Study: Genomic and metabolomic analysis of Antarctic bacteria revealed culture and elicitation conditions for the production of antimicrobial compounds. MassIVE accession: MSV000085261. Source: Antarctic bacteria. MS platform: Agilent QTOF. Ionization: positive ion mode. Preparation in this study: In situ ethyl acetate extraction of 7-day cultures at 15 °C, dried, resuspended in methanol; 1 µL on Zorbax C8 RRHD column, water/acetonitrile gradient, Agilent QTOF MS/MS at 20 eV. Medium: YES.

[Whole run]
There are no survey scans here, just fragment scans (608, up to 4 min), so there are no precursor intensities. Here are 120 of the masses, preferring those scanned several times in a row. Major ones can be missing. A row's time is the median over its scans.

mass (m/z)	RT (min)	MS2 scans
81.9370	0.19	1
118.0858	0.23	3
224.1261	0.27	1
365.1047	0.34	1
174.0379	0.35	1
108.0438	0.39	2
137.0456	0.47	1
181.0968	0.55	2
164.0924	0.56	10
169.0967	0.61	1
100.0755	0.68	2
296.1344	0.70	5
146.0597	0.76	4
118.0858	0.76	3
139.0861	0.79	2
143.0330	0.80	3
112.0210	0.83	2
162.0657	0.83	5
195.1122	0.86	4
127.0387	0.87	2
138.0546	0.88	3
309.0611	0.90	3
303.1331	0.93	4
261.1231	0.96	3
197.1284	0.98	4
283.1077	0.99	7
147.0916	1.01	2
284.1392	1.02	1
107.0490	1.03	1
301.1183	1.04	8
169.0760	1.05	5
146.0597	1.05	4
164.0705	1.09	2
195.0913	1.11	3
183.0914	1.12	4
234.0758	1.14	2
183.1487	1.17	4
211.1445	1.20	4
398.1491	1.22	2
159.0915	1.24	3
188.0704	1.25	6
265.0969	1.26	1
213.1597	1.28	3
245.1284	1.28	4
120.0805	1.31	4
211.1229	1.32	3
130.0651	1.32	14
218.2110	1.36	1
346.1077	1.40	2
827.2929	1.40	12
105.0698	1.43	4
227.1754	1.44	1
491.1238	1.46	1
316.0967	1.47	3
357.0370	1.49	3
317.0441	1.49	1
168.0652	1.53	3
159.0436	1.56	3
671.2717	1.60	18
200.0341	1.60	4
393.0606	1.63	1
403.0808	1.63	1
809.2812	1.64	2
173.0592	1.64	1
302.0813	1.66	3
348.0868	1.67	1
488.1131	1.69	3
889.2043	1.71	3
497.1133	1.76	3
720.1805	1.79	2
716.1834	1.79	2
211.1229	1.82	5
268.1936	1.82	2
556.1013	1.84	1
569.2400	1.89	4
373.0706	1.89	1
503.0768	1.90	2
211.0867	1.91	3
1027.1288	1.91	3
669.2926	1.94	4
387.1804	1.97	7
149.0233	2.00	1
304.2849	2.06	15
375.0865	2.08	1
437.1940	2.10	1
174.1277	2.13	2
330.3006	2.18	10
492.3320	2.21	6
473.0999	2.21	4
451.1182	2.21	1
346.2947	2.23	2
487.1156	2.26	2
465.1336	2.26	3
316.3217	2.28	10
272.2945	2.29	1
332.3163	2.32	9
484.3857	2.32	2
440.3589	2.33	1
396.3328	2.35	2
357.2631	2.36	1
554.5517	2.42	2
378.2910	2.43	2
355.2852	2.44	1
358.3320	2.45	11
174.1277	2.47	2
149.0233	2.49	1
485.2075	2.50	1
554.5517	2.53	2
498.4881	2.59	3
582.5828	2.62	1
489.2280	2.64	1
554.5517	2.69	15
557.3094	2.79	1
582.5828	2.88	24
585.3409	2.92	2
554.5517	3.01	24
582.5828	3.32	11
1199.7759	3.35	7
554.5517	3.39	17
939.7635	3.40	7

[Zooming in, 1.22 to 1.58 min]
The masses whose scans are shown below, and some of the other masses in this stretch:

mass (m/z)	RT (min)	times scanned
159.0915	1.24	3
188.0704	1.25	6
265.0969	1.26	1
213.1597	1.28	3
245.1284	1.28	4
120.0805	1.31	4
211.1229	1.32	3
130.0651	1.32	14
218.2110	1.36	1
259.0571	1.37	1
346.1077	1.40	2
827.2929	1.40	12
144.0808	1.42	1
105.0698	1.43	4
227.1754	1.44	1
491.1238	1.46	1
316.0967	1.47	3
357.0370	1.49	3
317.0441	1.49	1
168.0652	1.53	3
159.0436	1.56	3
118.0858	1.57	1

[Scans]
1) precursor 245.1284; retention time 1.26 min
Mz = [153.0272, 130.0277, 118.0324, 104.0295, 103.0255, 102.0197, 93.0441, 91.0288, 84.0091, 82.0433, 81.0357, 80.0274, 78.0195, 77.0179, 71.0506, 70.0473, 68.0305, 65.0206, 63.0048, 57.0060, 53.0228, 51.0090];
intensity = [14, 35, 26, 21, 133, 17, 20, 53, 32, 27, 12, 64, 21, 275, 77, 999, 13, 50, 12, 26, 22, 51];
Tentative composition C14H17N2O2+. This scan alone may not settle the call. Some main peaks are unassigned, so the spectrum may be mixed.

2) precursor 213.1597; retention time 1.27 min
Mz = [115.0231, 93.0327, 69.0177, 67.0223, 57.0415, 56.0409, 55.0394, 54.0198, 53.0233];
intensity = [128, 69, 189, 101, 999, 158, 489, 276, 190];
Tentative composition C11H21N2O2+. This scan alone may not settle the call. Some main peaks are unassigned, so the spectrum may be mixed.

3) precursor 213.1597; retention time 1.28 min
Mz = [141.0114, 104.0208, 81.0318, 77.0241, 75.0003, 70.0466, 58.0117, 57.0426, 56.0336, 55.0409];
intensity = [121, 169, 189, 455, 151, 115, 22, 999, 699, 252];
Tentative composition C11H21N2O2+. This scan alone may not settle the call. Some main peaks are unassigned, so the spectrum may be mixed.

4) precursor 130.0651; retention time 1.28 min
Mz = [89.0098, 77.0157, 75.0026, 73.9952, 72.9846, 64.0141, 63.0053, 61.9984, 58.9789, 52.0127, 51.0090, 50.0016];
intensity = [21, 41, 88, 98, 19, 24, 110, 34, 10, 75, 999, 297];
Likely Quinoline, c1ccc2ncccc2c1 (C9H7N, [M+H]+).
Possible structures for C9H7N [M+H]+ (probability):
  Quinoline, c1ccc2ncccc2c1 (0.74)
  Isoquinoline, c1ccc2cnccc2c1 (0.06)
  not listed (0.20)
Annotated peaks:
  50.0016 = C3N+

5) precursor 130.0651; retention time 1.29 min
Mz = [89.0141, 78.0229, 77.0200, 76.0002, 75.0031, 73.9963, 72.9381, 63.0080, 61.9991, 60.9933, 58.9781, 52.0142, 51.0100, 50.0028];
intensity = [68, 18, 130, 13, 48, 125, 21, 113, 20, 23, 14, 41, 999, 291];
Likely Quinoline, c1ccc2ncccc2c1 (C9H7N, [M+H]+).
Possible structures for C9H7N [M+H]+ (probability):
  Quinoline, c1ccc2ncccc2c1 (0.74)
  Isoquinoline, c1ccc2cnccc2c1 (0.06)
  not listed (0.20)
Annotated peaks:
  50.0028 = C3N+

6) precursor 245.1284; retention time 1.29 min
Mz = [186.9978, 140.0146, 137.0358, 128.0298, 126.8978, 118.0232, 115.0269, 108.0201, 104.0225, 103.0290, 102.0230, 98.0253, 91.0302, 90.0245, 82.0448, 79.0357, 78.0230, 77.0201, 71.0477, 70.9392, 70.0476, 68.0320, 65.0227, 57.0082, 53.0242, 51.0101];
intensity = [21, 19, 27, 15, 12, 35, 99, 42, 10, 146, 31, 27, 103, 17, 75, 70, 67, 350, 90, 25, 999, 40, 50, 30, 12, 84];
Tentative composition C14H17N2O2+. This scan alone may not settle the call. Some main peaks are unassigned, so the spectrum may be mixed.

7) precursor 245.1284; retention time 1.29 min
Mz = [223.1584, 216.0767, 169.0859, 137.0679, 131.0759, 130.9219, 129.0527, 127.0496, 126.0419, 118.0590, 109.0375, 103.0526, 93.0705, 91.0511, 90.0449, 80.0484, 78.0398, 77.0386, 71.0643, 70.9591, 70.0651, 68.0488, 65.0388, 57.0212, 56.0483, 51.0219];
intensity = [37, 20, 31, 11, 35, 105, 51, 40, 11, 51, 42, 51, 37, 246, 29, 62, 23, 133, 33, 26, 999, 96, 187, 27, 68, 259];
Tentatively cyclo(L-Phe-D-Pro), O=C1NC(Cc2ccccc2)C(=O)N2CCCC12 or a related isomer (C14H16N2O2, [M+H]+).
Annotated peaks:
  103.0526 = C8H7+
  91.0511 = C2H7N2O2+
  80.0484 = C5H6N+
  77.0386 = C6H5+
  70.0651 = C4H8N+
  68.0488 = C4H6N+
  65.0388 = C5H5+
  56.0483 = C3H6N+
  51.0219 = C4H3+

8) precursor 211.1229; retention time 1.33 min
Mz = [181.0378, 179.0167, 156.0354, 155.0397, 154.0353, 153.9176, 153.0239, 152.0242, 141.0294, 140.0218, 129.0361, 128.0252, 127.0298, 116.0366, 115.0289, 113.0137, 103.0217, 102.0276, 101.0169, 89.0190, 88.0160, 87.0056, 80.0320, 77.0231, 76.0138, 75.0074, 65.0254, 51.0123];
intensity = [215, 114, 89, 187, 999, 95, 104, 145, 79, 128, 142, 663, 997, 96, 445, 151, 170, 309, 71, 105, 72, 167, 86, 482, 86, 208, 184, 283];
Composition C14H15N2+; not identified further. This scan alone may not settle the call. Some main peaks are unassigned, so the spectrum may be mixed.

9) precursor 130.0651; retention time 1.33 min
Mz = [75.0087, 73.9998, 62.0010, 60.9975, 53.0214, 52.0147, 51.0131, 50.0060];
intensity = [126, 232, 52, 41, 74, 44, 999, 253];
Composition C9H8N+; not identified further. This scan alone may not settle the call. Some main peaks are unassigned, so the spectrum may be mixed.

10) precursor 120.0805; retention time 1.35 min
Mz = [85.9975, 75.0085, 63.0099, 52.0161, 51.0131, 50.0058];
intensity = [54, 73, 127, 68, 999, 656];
Composition C8H10N+; not identified further. This scan alone may not settle the call. Some main peaks are unassigned, so the spectrum may be mixed.

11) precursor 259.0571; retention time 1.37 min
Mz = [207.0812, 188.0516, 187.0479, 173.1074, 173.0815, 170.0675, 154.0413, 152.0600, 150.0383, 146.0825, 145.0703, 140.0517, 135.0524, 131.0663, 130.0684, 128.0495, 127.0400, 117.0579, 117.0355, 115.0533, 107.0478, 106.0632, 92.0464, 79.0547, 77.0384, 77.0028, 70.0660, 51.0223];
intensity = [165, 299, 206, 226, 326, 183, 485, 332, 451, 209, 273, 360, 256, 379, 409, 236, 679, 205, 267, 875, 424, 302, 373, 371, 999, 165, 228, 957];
Small ions: 128.0495 C9H6N+, 79.0547 C6H7+, 70.0660 C4H8N+. Possible markers: 70.0660 (proline immonium).

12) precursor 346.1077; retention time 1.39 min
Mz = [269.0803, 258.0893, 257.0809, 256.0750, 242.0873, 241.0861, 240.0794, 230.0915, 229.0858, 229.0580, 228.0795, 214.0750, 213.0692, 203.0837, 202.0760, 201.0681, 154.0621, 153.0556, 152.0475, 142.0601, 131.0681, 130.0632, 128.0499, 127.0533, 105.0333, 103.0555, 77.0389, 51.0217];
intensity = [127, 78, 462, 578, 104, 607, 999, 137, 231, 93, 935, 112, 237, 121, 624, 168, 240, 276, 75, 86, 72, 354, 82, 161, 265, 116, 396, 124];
Likely metal adduct ion.

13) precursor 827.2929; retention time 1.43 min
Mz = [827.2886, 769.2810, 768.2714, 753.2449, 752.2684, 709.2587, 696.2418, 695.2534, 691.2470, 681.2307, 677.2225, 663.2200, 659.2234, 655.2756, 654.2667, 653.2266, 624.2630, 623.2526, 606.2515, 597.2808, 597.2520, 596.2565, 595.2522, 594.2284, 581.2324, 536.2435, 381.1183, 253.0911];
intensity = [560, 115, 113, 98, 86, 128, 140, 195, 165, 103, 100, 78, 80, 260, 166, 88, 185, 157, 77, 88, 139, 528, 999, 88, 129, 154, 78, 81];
Mass differences fit C5H8O4 to 695.2534, C6H10O4 to 681.2307.

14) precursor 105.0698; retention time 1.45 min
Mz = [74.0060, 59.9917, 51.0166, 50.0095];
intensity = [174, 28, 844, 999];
Composition C8H9+; not identified further. Some main peaks are unassigned, so the spectrum may be mixed.

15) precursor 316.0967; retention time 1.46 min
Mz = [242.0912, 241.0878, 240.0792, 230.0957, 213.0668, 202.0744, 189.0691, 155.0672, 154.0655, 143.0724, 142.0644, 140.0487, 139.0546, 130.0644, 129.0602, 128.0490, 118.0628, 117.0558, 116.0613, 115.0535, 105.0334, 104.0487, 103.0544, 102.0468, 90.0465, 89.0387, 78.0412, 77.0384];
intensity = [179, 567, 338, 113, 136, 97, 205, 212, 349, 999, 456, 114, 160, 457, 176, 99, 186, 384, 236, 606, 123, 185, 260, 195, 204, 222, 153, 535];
Mass differences fit C3H2O3 to 230.0957. Small ions: 103.0544 C8H7+, 89.0387 C7H5+. Tentative formulas, best first: C20H14NO3+ 0.46; C17H15FNO4+ 0.30.

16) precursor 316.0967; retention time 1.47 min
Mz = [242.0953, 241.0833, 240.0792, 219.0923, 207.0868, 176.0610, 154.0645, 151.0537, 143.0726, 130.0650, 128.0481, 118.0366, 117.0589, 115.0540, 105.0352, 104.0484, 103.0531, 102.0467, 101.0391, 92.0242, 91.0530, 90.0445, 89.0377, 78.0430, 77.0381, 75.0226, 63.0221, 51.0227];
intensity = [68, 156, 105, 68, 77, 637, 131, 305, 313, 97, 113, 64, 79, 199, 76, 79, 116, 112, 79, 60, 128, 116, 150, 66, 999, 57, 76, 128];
Small ions: 130.0650 C9H8N+, 115.0540 C9H7+, 101.0391 C8H5+. Tentative formulas, best first: C17H15FNO4+ 0.48; C20H14NO3+ 0.37.

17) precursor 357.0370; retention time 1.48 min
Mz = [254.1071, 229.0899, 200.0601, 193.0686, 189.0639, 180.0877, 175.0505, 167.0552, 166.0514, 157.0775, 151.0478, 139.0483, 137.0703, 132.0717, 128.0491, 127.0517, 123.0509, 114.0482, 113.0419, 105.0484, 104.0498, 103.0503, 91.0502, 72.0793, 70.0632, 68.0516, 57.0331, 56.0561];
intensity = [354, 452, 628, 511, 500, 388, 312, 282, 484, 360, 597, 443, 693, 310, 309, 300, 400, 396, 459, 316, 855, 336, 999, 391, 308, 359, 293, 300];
Small ions: 104.0498 C7H6N+, 72.0793 C4H10N+, 57.0331 C3H5O+. Tentative formulas, best first: C13H13N2O8S+ 0.19.

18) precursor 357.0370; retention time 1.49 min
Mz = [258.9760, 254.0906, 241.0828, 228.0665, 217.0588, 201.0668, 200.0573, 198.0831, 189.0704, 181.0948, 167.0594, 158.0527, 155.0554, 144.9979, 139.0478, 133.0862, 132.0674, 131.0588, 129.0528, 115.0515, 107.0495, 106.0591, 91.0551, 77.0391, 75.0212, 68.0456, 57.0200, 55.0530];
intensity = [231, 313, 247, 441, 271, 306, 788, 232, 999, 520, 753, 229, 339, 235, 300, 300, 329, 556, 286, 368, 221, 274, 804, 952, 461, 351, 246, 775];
Small ions: 77.0391 C6H5+, 55.0530 C4H7+.

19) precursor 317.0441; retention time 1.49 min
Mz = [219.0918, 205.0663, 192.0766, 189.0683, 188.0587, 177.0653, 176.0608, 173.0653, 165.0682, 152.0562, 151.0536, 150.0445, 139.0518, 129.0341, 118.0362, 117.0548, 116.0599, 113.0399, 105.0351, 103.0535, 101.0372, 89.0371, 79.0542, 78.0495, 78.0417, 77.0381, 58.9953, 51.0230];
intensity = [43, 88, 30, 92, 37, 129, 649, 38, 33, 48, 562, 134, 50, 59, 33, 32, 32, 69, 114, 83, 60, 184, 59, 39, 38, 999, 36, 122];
Small ions: 79.0542 C6H7+, 51.0230 C4H3+. Tentative formulas, best first: C14H14NaO5S+ 0.09.

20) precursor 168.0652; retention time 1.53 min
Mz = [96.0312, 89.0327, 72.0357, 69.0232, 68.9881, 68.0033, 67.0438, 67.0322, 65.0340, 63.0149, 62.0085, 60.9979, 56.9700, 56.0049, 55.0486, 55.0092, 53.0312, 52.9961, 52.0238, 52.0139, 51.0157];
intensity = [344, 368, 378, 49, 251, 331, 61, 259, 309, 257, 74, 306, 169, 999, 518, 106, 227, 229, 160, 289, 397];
Tentative composition C8H10NO3+. Some main peaks are unassigned, so the spectrum may be mixed.

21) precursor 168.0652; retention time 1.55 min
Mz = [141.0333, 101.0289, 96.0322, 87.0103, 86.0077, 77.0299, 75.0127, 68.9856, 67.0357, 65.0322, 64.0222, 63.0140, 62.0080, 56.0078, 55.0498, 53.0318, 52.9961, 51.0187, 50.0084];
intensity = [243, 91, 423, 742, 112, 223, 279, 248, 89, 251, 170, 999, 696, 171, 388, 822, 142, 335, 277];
Tentative composition C8H10NO3+. This scan alone may not settle the call. Some main peaks are unassigned, so the spectrum may be mixed.

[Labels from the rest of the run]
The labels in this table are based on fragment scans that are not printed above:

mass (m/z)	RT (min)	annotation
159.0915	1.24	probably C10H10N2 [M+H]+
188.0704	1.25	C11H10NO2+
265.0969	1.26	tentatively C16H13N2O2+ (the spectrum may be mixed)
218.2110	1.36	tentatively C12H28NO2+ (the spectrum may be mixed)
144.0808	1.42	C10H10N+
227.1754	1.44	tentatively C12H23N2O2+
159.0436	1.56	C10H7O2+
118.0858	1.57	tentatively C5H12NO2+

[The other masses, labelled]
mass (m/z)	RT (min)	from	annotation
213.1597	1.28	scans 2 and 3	tentatively C11H21N2O2+ (the spectrum may be mixed)
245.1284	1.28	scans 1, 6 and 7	tentatively cyclo(L-Phe-D-Pro) or an isomer, C14H16N2O2 [M+H]+
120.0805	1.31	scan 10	probably C8H10N+ (the spectrum may be mixed)
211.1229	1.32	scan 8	probably C14H15N2+ (the spectrum may be mixed)
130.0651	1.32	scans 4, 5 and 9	likely Quinoline, C9H7N [M+H]+
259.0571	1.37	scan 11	not assigned
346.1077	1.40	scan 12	probably a metal adduct ion
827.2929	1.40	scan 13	not assigned
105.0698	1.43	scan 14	probably C8H9+ (the spectrum may be mixed)
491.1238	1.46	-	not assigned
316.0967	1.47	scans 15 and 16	not assigned
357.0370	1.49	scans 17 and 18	not assigned
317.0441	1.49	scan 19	not assigned
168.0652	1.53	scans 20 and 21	tentatively C8H10NO3+ (the spectrum may be mixed)